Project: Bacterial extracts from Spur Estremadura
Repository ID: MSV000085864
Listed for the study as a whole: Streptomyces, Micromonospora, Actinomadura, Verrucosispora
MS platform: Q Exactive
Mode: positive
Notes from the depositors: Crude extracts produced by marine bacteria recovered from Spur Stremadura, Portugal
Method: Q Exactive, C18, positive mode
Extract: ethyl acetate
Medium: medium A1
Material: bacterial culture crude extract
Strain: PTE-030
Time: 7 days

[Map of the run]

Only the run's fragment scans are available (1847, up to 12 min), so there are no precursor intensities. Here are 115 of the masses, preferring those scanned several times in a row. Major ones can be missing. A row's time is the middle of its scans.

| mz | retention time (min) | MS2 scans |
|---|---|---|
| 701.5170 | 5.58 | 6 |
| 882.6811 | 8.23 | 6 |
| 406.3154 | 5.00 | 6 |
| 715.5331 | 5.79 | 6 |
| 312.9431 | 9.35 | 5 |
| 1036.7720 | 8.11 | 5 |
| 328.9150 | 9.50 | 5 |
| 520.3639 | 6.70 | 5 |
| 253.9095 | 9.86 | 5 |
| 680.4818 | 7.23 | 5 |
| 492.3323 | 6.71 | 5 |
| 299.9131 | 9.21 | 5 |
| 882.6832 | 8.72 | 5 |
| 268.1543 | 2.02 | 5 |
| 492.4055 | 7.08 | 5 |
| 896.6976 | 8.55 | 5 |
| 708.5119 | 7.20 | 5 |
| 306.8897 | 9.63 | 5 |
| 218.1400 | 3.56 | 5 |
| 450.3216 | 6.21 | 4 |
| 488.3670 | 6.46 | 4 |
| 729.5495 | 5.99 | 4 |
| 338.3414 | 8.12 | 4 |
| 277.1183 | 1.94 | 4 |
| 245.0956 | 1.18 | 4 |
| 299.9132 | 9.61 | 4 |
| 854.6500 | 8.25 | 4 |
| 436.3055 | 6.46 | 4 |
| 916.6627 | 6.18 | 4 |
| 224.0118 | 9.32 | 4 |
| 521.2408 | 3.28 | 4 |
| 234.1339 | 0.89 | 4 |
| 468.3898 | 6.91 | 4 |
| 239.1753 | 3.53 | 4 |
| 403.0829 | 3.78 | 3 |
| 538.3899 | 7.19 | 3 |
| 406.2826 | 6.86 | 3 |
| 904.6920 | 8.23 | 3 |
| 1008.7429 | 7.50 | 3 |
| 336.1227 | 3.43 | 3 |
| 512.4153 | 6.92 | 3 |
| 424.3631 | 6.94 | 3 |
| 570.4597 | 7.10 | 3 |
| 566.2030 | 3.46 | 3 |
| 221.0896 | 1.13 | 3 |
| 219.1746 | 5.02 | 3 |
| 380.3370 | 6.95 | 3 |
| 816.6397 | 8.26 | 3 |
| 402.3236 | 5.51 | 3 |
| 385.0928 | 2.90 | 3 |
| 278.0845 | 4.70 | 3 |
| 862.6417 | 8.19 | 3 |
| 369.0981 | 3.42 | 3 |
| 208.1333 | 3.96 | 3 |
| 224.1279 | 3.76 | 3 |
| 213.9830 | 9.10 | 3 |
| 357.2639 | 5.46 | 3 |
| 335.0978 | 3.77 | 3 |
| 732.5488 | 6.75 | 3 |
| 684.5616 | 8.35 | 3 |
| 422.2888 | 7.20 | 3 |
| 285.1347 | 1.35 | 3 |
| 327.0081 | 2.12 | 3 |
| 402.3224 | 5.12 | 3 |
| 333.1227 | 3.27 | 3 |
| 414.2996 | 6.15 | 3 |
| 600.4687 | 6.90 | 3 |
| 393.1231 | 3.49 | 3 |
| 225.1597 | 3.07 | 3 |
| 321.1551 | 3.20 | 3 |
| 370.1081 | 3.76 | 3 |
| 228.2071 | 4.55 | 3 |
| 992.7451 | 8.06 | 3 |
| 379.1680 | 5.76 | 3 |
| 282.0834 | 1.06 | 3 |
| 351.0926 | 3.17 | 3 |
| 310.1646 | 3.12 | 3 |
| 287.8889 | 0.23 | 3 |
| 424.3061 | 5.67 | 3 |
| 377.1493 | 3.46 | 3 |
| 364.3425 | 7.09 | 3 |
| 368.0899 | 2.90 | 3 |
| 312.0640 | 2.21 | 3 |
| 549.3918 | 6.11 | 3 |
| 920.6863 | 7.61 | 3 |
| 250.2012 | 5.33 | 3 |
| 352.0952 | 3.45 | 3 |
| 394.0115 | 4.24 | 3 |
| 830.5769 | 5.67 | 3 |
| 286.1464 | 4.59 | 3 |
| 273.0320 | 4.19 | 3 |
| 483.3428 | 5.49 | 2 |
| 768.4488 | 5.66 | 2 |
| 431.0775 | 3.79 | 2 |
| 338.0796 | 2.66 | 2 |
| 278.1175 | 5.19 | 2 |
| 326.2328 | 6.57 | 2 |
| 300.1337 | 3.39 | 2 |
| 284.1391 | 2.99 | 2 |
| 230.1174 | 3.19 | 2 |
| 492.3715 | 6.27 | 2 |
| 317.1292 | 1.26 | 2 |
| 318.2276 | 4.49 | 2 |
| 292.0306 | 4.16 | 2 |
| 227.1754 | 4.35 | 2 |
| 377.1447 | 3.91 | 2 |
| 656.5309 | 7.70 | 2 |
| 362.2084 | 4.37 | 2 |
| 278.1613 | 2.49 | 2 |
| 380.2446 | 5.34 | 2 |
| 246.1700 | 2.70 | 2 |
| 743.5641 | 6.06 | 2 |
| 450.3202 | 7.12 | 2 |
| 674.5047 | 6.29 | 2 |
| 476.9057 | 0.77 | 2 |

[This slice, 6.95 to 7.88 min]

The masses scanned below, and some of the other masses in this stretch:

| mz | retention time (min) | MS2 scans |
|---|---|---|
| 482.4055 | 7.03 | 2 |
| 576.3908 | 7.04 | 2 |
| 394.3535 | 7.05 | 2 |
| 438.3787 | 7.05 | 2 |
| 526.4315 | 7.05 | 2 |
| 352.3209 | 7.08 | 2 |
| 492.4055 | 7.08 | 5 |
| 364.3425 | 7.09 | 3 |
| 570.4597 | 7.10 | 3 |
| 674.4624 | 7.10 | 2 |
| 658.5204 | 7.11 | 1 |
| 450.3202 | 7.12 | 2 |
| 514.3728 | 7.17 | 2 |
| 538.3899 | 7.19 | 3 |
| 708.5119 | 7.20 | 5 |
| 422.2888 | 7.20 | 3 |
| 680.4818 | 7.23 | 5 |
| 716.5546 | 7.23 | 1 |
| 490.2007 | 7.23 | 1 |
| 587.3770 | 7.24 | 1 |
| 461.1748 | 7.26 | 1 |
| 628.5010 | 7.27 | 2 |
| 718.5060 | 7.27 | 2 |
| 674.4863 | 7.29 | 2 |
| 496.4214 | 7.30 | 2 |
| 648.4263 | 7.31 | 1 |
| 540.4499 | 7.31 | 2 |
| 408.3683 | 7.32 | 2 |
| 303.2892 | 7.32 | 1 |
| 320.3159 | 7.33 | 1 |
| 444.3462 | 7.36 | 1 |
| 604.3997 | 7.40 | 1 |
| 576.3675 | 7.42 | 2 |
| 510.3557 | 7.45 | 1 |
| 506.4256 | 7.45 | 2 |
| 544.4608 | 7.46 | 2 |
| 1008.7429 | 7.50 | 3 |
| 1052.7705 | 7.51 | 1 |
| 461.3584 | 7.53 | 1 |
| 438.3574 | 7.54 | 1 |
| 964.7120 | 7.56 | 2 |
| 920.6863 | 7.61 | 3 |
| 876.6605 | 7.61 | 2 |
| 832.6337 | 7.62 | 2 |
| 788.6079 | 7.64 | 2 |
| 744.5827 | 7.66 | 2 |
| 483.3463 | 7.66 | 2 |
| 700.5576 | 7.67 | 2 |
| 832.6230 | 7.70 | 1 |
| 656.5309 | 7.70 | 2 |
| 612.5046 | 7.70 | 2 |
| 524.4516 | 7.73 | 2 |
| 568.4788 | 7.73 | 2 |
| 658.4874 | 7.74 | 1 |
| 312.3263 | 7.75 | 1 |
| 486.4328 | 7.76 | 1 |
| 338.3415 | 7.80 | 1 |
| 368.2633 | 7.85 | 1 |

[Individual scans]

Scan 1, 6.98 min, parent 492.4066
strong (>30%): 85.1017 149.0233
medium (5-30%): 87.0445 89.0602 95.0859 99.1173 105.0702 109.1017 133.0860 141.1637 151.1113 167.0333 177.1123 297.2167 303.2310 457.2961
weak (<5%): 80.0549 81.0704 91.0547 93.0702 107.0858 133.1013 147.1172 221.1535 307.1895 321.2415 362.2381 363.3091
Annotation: Likely formula C30H50O4 ([M+NH4]+, ion C30H54NO4+).
Chance of each structure for C30H50O4 [M+NH4]+:
- Diundecyl phthalate, CCCCCCCCCCCOC(=O)c1ccccc1C(=O)OCCCCCCCCCCC 0.04
- bis(9-methyldecyl) benzene-1,4-dicarboxylate, CC(C)CCCCCCCCOC(=O)c1ccc(C(=O)OCCCCCCCCC(C)C)cc1 0.03
- CCCCCCCCCCCCOC(=O)c1ccc(C(=O)OCCCCCCCCCC)cc1 (in silico) 0.03
- none of these 0.90

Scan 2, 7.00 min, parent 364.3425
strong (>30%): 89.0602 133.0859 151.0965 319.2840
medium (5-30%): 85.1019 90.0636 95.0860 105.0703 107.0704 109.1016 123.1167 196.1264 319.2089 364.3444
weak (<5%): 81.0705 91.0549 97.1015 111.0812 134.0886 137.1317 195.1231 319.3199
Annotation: Fragment formulas: 319.2840 C18H39O4+, 151.0965 C6H15O4+. Tentatively 2-[2-(2-tetradecoxyethoxy)ethoxy]ethanol, CCCCCCCCCCCCCCOCCOCCOCCO or a related isomer (C20H42O4, [M+NH4]+). Class: Organooxygen compounds.

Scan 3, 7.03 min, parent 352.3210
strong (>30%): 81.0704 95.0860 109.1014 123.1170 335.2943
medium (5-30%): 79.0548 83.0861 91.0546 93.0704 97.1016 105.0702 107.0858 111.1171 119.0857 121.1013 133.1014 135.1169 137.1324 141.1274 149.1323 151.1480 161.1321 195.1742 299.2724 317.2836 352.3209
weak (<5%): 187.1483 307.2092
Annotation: Fragment formulas: 335.2943 C22H39O2+, 109.1014 C8H13+, 95.0860 C7H11+, 81.0704 C6H9+. The ion is C22H42NO2+.

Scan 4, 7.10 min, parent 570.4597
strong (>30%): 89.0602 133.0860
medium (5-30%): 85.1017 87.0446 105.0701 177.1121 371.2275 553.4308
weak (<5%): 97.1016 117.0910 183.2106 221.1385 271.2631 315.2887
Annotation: Fragments: 133.0860 C6H13O3+, 89.0602 C4H9O2+. Level 3: related to the [M+NH4]+ ion of Polidocanol, CCCCCCCCCCCCOCCOCCOCCOCCOCCOCCOCCOCCOCCO, with -CH2O (-30.0106 Da). Formula C29H60O9, [M+NH4]+. The link is tentative.

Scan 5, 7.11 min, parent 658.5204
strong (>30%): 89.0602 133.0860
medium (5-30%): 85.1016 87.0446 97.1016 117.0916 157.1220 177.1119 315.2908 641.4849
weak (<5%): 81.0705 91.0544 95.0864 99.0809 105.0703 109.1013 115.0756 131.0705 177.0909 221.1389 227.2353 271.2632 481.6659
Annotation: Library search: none. No formula scored well. Low-mass fragments fit 133.0860 C6H13O3+, 117.0916 C6H13O2+, 89.0602 C4H9O2+, 87.0446 C4H7O2+, 85.1016 C6H13+. Commonly read as 133.0860 (polyethylene glycol unit), 89.0602 (polyethylene glycol unit), though other structures fit.

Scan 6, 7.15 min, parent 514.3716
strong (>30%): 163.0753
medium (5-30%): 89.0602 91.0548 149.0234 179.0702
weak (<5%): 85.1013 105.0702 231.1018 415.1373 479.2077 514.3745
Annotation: Tentative composition C28H52NO7+. This scan alone may not settle the call.

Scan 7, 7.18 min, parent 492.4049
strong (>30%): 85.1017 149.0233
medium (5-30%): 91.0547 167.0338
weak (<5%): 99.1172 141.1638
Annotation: Assigned ions: 167.0338 C8H7O4+, 149.0233 C8H5O3+, 91.0547 C7H7+, 85.1017 C6H13+. Likely formula C30H50O4 ([M+NH4]+, ion C30H54NO4+).
Chance of each structure for C30H50O4 [M+NH4]+:
- Diundecyl phthalate, CCCCCCCCCCCOC(=O)c1ccccc1C(=O)OCCCCCCCCCCC 0.04
- bis(9-methyldecyl) benzene-1,4-dicarboxylate, CC(C)CCCCCCCCOC(=O)c1ccc(C(=O)OCCCCCCCCC(C)C)cc1 0.03
- CCCCCCCCCCCCOC(=O)c1ccc(C(=O)OCCCCCCCCCC)cc1 (in silico) 0.03
- none of these 0.90

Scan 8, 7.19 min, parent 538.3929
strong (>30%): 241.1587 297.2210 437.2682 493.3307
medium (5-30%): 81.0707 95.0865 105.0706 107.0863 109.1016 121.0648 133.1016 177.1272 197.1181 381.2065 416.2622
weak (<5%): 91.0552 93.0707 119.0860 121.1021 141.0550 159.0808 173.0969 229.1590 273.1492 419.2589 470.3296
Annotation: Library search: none. No formula scored well. Low-mass fragments fit 133.1016 C10H13+, 121.0648 C8H9O+, 107.0863 C8H11+, 105.0706 C8H9+, 81.0707 C6H9+.

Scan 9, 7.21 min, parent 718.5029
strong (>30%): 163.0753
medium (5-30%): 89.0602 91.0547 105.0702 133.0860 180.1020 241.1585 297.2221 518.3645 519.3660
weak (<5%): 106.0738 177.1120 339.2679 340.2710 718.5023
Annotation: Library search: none. No formula scored well. Low-mass fragments fit 133.0860 C6H13O3+, 105.0702 C8H9+, 91.0547 C7H7+, 89.0602 C4H9O2+. Commonly read as 89.0602 (polyethylene glycol unit), though other structures fit.

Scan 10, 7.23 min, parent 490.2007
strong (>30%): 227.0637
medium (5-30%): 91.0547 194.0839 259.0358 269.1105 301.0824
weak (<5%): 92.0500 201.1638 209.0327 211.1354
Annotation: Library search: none. Tentative formulas, best first: C24H32N3O6S+, score 0.11. Low-mass fragments fit 91.0547 C7H7+.

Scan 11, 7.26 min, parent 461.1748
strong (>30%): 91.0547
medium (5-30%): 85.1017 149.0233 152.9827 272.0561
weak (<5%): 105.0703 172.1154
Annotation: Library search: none. Tentative formulas, best first: C23H29N2O6S+, score 0.24. Low-mass fragments fit 91.0547 C7H7+, 85.1017 C6H13+. Commonly read as 91.0547 (benzyl or tropylium), though other structures fit.

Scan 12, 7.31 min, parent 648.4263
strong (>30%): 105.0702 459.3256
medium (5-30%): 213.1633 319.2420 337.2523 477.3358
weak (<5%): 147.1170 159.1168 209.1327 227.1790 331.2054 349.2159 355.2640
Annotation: Assigned ions: 459.3256 C32H43O2+, 337.2523 C24H33O+, 105.0702 C8H9+. Tentative composition C40H58NO6+.

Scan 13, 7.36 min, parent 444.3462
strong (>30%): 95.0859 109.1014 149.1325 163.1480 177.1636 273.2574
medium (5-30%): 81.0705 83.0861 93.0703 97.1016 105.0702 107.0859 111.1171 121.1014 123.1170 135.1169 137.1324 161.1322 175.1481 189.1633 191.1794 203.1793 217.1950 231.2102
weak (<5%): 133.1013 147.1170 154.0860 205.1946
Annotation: Peaks explained: 273.2574 C20H33+, 177.1636 C13H21+, 163.1480 C12H19+, 149.1325 C11H17+, 109.1014 C8H13+, 95.0859 C7H11+. Tentative composition C28H46NO3+.

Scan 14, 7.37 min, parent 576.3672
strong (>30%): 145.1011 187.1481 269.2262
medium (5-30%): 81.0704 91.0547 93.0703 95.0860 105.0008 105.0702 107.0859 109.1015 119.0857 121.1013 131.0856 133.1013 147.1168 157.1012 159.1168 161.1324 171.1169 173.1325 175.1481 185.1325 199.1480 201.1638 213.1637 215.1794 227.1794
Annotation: Assigned product ions: 269.2262 C20H29+, 213.1637 C16H21+, 187.1481 C14H19+, 145.1011 C11H13+. Tentative composition C36H50NO5+.

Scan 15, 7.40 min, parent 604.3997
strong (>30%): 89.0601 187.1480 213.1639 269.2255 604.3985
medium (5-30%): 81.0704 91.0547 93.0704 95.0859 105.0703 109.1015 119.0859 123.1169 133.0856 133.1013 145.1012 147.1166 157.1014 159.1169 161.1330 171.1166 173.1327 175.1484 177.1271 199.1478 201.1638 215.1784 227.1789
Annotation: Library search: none. No formula scored well. Low-mass fragments fit 159.1169 C12H15+, 145.1012 C11H13+, 119.0859 C9H11+, 105.0703 C8H9+, 89.0601 C4H9O2+. Commonly read as 89.0601 (polyethylene glycol unit), though other structures fit.

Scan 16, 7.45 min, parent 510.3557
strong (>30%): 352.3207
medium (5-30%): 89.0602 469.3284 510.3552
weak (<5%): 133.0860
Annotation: Tentative composition C30H49NNaO4+. Another ion of the same compound would help confirm this.

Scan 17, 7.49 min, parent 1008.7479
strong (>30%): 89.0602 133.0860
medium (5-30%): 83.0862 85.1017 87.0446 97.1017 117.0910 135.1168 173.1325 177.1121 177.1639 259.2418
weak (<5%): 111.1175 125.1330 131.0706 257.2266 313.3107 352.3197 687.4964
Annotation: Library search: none. No formula scored well. Low-mass fragments fit 133.0860 C6H13O3+, 117.0910 C6H13O2+, 89.0602 C4H9O2+, 87.0446 C4H7O2+, 85.1017 C6H13+. Commonly read as 133.0860 (polyethylene glycol unit), 89.0602 (polyethylene glycol unit), though other structures fit.

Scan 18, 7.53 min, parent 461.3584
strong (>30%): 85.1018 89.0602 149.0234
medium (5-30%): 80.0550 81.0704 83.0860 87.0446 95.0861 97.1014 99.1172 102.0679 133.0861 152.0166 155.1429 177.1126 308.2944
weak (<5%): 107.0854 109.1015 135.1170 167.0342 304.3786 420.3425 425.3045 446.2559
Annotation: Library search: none. No formula scored well. Low-mass fragments fit 133.0861 C6H13O3+, 99.1172 C7H15+, 89.0602 C4H9O2+, 85.1018 C6H13+, 81.0704 C6H9+. Commonly read as 133.0861 (polyethylene glycol unit), 89.0602 (polyethylene glycol unit), though other structures fit.

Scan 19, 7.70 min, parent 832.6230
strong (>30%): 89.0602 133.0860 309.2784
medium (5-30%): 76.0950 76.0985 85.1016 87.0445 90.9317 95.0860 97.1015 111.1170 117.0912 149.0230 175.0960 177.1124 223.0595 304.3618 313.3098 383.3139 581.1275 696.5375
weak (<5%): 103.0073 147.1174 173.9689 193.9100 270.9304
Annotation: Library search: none. No formula scored well. Low-mass fragments fit 133.0860 C6H13O3+, 97.1015 C7H13+, 89.0602 C4H9O2+, 87.0445 C4H7O2+, 85.1016 C6H13+. Commonly read as 133.0860 (polyethylene glycol unit), 89.0602 (polyethylene glycol unit), though other structures fit.

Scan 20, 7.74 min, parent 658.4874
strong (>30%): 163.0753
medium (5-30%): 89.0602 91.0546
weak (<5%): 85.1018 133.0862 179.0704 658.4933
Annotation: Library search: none. Tentative formulas, best first: C36H68NO9+, score 0.65. Under C36H68NO9+: assigned ions: 179.0704 C10H11O3+, 163.0753 C10H11O2+, 91.0546 C7H7+.

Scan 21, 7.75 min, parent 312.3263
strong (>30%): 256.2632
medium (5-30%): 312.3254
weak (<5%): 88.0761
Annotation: Likely formula C20H41NO ([M+H]+, ion C20H42NO+).
Chance of each structure for C20H41NO [M+H]+:
- N-butylhexadecanamide, CCCCCCCCCCCCCCCC(=O)NCCCC 0.10
- Palmitamide, N-isobutyl-, CCCCCCCCCCCCCCCC(=O)NCC(C)C 0.08
- none of these 0.82

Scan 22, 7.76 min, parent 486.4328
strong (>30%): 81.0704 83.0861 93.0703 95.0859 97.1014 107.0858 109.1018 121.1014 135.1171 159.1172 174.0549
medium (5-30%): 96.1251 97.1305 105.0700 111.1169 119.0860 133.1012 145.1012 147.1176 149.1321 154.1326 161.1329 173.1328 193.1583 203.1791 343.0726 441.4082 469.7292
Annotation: Fragment formulas: 135.1171 C10H15+, 121.1014 C9H13+, 109.1018 C8H13+, 95.0859 C7H11+, 93.0703 C7H9+, 81.0704 C6H9+. Likely formula C32H52O2 ([M+NH4]+, ion C32H56NO2+).

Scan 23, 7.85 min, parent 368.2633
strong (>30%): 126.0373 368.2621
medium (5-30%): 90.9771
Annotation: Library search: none. Tentative formulas, best first: C21H38NO2S+, score 0.10.

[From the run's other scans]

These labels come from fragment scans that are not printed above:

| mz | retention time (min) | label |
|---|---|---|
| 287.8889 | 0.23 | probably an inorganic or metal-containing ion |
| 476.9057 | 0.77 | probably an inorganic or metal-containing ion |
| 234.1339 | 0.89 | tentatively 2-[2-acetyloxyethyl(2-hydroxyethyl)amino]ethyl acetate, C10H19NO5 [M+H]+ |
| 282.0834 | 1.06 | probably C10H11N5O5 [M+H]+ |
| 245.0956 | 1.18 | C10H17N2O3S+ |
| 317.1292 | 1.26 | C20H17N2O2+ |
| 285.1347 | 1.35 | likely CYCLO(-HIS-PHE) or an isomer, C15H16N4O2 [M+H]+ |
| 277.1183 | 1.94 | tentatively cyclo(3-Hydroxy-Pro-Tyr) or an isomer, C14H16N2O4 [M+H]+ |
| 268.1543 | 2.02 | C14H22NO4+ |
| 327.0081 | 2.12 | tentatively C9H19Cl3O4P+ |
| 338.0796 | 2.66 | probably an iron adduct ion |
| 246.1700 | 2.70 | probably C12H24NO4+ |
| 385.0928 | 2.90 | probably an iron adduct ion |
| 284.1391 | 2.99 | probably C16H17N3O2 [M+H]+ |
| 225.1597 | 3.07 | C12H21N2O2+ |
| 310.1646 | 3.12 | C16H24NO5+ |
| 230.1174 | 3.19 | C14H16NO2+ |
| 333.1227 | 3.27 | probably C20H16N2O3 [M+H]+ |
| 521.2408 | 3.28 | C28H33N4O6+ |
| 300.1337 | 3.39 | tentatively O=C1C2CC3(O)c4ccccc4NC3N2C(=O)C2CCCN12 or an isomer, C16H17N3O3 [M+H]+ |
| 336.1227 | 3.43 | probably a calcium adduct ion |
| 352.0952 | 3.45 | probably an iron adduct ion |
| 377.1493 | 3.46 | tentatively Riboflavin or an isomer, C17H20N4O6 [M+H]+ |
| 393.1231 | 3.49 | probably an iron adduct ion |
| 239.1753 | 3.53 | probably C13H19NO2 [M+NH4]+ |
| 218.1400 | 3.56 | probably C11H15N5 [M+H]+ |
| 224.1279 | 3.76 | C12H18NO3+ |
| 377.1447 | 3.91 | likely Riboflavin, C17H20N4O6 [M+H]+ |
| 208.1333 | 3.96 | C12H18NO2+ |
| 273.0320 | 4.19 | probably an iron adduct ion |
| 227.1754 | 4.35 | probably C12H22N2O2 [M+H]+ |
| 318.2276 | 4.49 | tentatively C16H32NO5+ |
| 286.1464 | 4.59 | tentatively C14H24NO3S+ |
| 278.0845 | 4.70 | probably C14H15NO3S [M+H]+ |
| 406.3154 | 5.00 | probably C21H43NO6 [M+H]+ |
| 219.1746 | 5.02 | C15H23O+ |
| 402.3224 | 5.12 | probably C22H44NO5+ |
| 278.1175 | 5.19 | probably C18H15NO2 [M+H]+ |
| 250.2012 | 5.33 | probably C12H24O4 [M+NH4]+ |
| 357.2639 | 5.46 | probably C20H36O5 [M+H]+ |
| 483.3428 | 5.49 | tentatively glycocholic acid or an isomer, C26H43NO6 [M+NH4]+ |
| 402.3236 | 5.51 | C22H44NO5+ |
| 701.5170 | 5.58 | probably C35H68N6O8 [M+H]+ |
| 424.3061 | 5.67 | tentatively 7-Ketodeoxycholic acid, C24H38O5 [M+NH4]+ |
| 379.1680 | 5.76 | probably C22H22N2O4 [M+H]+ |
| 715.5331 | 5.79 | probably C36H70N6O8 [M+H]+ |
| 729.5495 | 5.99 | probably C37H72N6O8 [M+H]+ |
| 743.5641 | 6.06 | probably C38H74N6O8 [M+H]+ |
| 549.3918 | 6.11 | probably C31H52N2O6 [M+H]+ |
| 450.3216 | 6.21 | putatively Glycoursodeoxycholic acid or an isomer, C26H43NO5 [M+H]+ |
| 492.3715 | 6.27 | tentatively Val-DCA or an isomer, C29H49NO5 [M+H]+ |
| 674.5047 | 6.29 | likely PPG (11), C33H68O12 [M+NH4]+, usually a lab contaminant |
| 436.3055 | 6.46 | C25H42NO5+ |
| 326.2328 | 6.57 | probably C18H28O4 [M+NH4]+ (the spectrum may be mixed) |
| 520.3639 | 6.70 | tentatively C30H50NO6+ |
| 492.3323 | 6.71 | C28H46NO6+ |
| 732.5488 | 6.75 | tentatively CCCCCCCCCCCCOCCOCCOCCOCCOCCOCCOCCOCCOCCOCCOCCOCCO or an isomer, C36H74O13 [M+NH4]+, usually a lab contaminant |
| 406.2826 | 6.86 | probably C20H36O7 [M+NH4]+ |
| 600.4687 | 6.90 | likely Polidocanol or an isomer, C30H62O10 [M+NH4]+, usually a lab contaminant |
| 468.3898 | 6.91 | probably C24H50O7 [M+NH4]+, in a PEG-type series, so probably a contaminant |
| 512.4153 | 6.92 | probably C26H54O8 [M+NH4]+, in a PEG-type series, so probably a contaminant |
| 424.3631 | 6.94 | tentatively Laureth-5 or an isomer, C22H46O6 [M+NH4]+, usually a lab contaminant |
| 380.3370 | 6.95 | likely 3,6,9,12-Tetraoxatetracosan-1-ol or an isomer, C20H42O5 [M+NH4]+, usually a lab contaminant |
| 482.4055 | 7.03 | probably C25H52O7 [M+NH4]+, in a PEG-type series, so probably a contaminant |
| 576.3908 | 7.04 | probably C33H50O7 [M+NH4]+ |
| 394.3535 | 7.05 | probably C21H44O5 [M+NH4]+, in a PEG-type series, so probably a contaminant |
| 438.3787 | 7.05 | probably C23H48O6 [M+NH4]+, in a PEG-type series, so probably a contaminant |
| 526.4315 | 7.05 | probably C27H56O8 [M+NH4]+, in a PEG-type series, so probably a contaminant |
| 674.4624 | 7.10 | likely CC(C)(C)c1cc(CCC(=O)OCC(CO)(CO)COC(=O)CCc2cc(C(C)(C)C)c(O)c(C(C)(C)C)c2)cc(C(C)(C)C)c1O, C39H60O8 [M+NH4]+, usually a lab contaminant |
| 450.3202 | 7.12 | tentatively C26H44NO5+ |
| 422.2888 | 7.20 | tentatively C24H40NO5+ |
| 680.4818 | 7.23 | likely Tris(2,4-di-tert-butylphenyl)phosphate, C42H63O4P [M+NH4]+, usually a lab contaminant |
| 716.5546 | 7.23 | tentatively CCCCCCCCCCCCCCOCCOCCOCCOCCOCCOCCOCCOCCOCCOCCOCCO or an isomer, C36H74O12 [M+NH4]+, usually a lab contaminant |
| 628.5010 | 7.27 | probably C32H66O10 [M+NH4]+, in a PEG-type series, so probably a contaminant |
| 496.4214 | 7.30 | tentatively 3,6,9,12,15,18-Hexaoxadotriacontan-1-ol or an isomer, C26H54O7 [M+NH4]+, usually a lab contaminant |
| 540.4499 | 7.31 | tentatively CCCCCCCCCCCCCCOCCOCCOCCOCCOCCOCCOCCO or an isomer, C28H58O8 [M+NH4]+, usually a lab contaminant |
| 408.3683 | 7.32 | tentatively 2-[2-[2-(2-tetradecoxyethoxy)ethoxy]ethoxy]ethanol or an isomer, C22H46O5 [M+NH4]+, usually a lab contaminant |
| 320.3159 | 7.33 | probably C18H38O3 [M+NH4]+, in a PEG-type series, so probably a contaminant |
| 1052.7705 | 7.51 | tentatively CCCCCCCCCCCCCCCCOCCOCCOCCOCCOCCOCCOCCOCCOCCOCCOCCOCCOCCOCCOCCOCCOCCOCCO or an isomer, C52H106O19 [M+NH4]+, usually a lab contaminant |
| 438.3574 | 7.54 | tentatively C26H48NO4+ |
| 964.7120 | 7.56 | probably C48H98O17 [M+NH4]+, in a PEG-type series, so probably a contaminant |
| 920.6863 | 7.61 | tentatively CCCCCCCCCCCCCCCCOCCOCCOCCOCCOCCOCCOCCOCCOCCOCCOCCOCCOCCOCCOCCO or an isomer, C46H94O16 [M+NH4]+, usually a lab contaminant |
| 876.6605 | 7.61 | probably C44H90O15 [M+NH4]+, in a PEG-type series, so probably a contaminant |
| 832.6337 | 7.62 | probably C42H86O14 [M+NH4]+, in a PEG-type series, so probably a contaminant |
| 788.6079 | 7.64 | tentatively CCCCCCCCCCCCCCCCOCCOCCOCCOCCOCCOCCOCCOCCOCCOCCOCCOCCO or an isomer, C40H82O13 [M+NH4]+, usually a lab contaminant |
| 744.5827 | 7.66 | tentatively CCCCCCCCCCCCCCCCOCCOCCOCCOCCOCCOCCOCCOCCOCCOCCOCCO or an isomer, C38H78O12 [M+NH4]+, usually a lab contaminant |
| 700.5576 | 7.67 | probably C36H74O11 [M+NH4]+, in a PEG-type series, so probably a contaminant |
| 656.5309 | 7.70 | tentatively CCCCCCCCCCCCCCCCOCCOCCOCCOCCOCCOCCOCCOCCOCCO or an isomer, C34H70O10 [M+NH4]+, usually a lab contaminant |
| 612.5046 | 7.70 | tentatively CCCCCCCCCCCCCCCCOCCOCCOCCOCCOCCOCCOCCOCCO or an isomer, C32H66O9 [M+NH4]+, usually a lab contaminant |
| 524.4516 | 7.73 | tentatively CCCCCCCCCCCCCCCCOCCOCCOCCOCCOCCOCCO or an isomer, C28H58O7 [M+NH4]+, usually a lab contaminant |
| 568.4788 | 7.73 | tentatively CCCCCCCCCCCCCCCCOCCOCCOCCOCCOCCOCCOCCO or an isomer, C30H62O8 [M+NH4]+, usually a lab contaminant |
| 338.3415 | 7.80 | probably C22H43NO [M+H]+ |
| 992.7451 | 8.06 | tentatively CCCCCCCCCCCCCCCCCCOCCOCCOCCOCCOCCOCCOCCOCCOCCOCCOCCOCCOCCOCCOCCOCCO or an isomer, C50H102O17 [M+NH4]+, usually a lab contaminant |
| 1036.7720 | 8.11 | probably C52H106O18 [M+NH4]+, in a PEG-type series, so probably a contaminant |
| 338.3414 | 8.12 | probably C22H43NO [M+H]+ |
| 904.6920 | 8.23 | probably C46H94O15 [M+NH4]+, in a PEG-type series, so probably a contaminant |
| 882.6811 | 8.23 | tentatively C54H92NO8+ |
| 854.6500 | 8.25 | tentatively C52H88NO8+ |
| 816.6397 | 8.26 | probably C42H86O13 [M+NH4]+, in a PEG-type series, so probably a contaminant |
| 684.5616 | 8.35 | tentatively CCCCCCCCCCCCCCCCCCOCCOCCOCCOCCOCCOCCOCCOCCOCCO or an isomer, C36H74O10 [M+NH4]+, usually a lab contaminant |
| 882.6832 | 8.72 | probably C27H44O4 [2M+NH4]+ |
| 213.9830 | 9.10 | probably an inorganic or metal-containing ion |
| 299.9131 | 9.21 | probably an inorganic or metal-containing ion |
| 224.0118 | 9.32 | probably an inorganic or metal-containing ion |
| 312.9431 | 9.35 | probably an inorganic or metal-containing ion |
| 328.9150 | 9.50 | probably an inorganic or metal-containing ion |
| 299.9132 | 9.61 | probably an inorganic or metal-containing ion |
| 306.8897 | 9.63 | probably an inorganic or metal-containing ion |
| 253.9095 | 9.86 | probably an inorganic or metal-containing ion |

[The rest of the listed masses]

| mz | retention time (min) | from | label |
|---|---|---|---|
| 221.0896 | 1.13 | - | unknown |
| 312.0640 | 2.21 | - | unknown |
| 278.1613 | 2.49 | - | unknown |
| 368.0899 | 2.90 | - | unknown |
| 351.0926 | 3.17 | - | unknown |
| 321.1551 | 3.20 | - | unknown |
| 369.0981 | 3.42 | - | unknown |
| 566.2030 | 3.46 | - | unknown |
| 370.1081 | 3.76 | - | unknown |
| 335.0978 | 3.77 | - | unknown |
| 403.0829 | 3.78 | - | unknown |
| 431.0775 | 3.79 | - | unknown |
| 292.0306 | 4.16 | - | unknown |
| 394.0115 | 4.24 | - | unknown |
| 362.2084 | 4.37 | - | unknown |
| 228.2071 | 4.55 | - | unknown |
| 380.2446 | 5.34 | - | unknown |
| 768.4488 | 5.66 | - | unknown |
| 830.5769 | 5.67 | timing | probably [2M+NH4]+ of the molecule that gives 424.3061 (tentatively 7-Ketodeoxycholic acid) |
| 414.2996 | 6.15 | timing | probably [M+H-2H2O]+ of the molecule that gives 450.3216 (putatively Glycoursodeoxycholic acid or an isomer) |
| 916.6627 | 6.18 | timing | probably [2M+NH4]+ of the molecule that gives 450.3216 (putatively Glycoursodeoxycholic acid or an isomer) |
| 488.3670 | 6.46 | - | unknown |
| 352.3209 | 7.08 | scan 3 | C22H42NO2+ |
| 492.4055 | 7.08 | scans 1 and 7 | probably C30H50O4 [M+NH4]+ |
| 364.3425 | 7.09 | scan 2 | tentatively 2-[2-(2-tetradecoxyethoxy)ethoxy]ethanol or an isomer, C20H42O4 [M+NH4]+, usually a lab contaminant |
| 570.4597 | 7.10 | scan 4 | probably C29H60O9 [M+NH4]+, in a PEG-type series, so probably a contaminant |
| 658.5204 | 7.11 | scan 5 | unknown |
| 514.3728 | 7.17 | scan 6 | tentatively C28H52NO7+ |
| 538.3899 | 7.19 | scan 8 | unknown |
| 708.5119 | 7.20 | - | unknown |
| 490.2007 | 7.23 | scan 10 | unknown |
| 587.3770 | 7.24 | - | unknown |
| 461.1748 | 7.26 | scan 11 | unknown |
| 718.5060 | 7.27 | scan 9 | unknown |
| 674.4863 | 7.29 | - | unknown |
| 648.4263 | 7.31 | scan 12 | tentatively C40H58NO6+ |
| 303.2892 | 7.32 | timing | probably [M+H]+ of the molecule that gives 320.3159 (C18H38O3), in a PEG-type series, so probably a contaminant |
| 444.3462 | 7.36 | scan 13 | tentatively C28H46NO3+ |
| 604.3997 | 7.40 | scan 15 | unknown |
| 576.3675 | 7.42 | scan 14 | tentatively C36H50NO5+ |
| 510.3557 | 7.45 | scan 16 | tentatively C30H49NNaO4+ |
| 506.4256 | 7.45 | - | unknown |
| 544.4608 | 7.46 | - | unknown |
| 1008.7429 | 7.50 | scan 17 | unknown |
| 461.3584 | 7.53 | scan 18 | unknown |
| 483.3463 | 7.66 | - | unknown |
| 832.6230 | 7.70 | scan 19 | unknown |
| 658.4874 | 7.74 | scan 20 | unknown |
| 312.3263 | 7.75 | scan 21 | probably C20H41NO [M+H]+ |
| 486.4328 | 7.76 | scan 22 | probably C32H52O2 [M+NH4]+ |
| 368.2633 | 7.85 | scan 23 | unknown |
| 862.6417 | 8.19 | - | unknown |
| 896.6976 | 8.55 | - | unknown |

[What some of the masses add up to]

- At 5.67 min, 2 masses probably come from one molecule, tentatively 7-Ketodeoxycholic acid (C24H38O5): 424.3061 [M+NH4]+ and 830.5769 [2M+NH4]+.
- At 6.21 min, 3 masses probably come from one molecule, putatively Glycoursodeoxycholic acid or an isomer (C26H43NO5): 450.3216 [M+H]+, 414.2996 [M+H-2H2O]+ and 916.6627 [2M+NH4]+.
- At 7.33 min, 2 masses probably come from one molecule, C18H38O3, in a PEG-type series, so probably a contaminant: 320.3159 [M+NH4]+ and 303.2892 [M+H]+.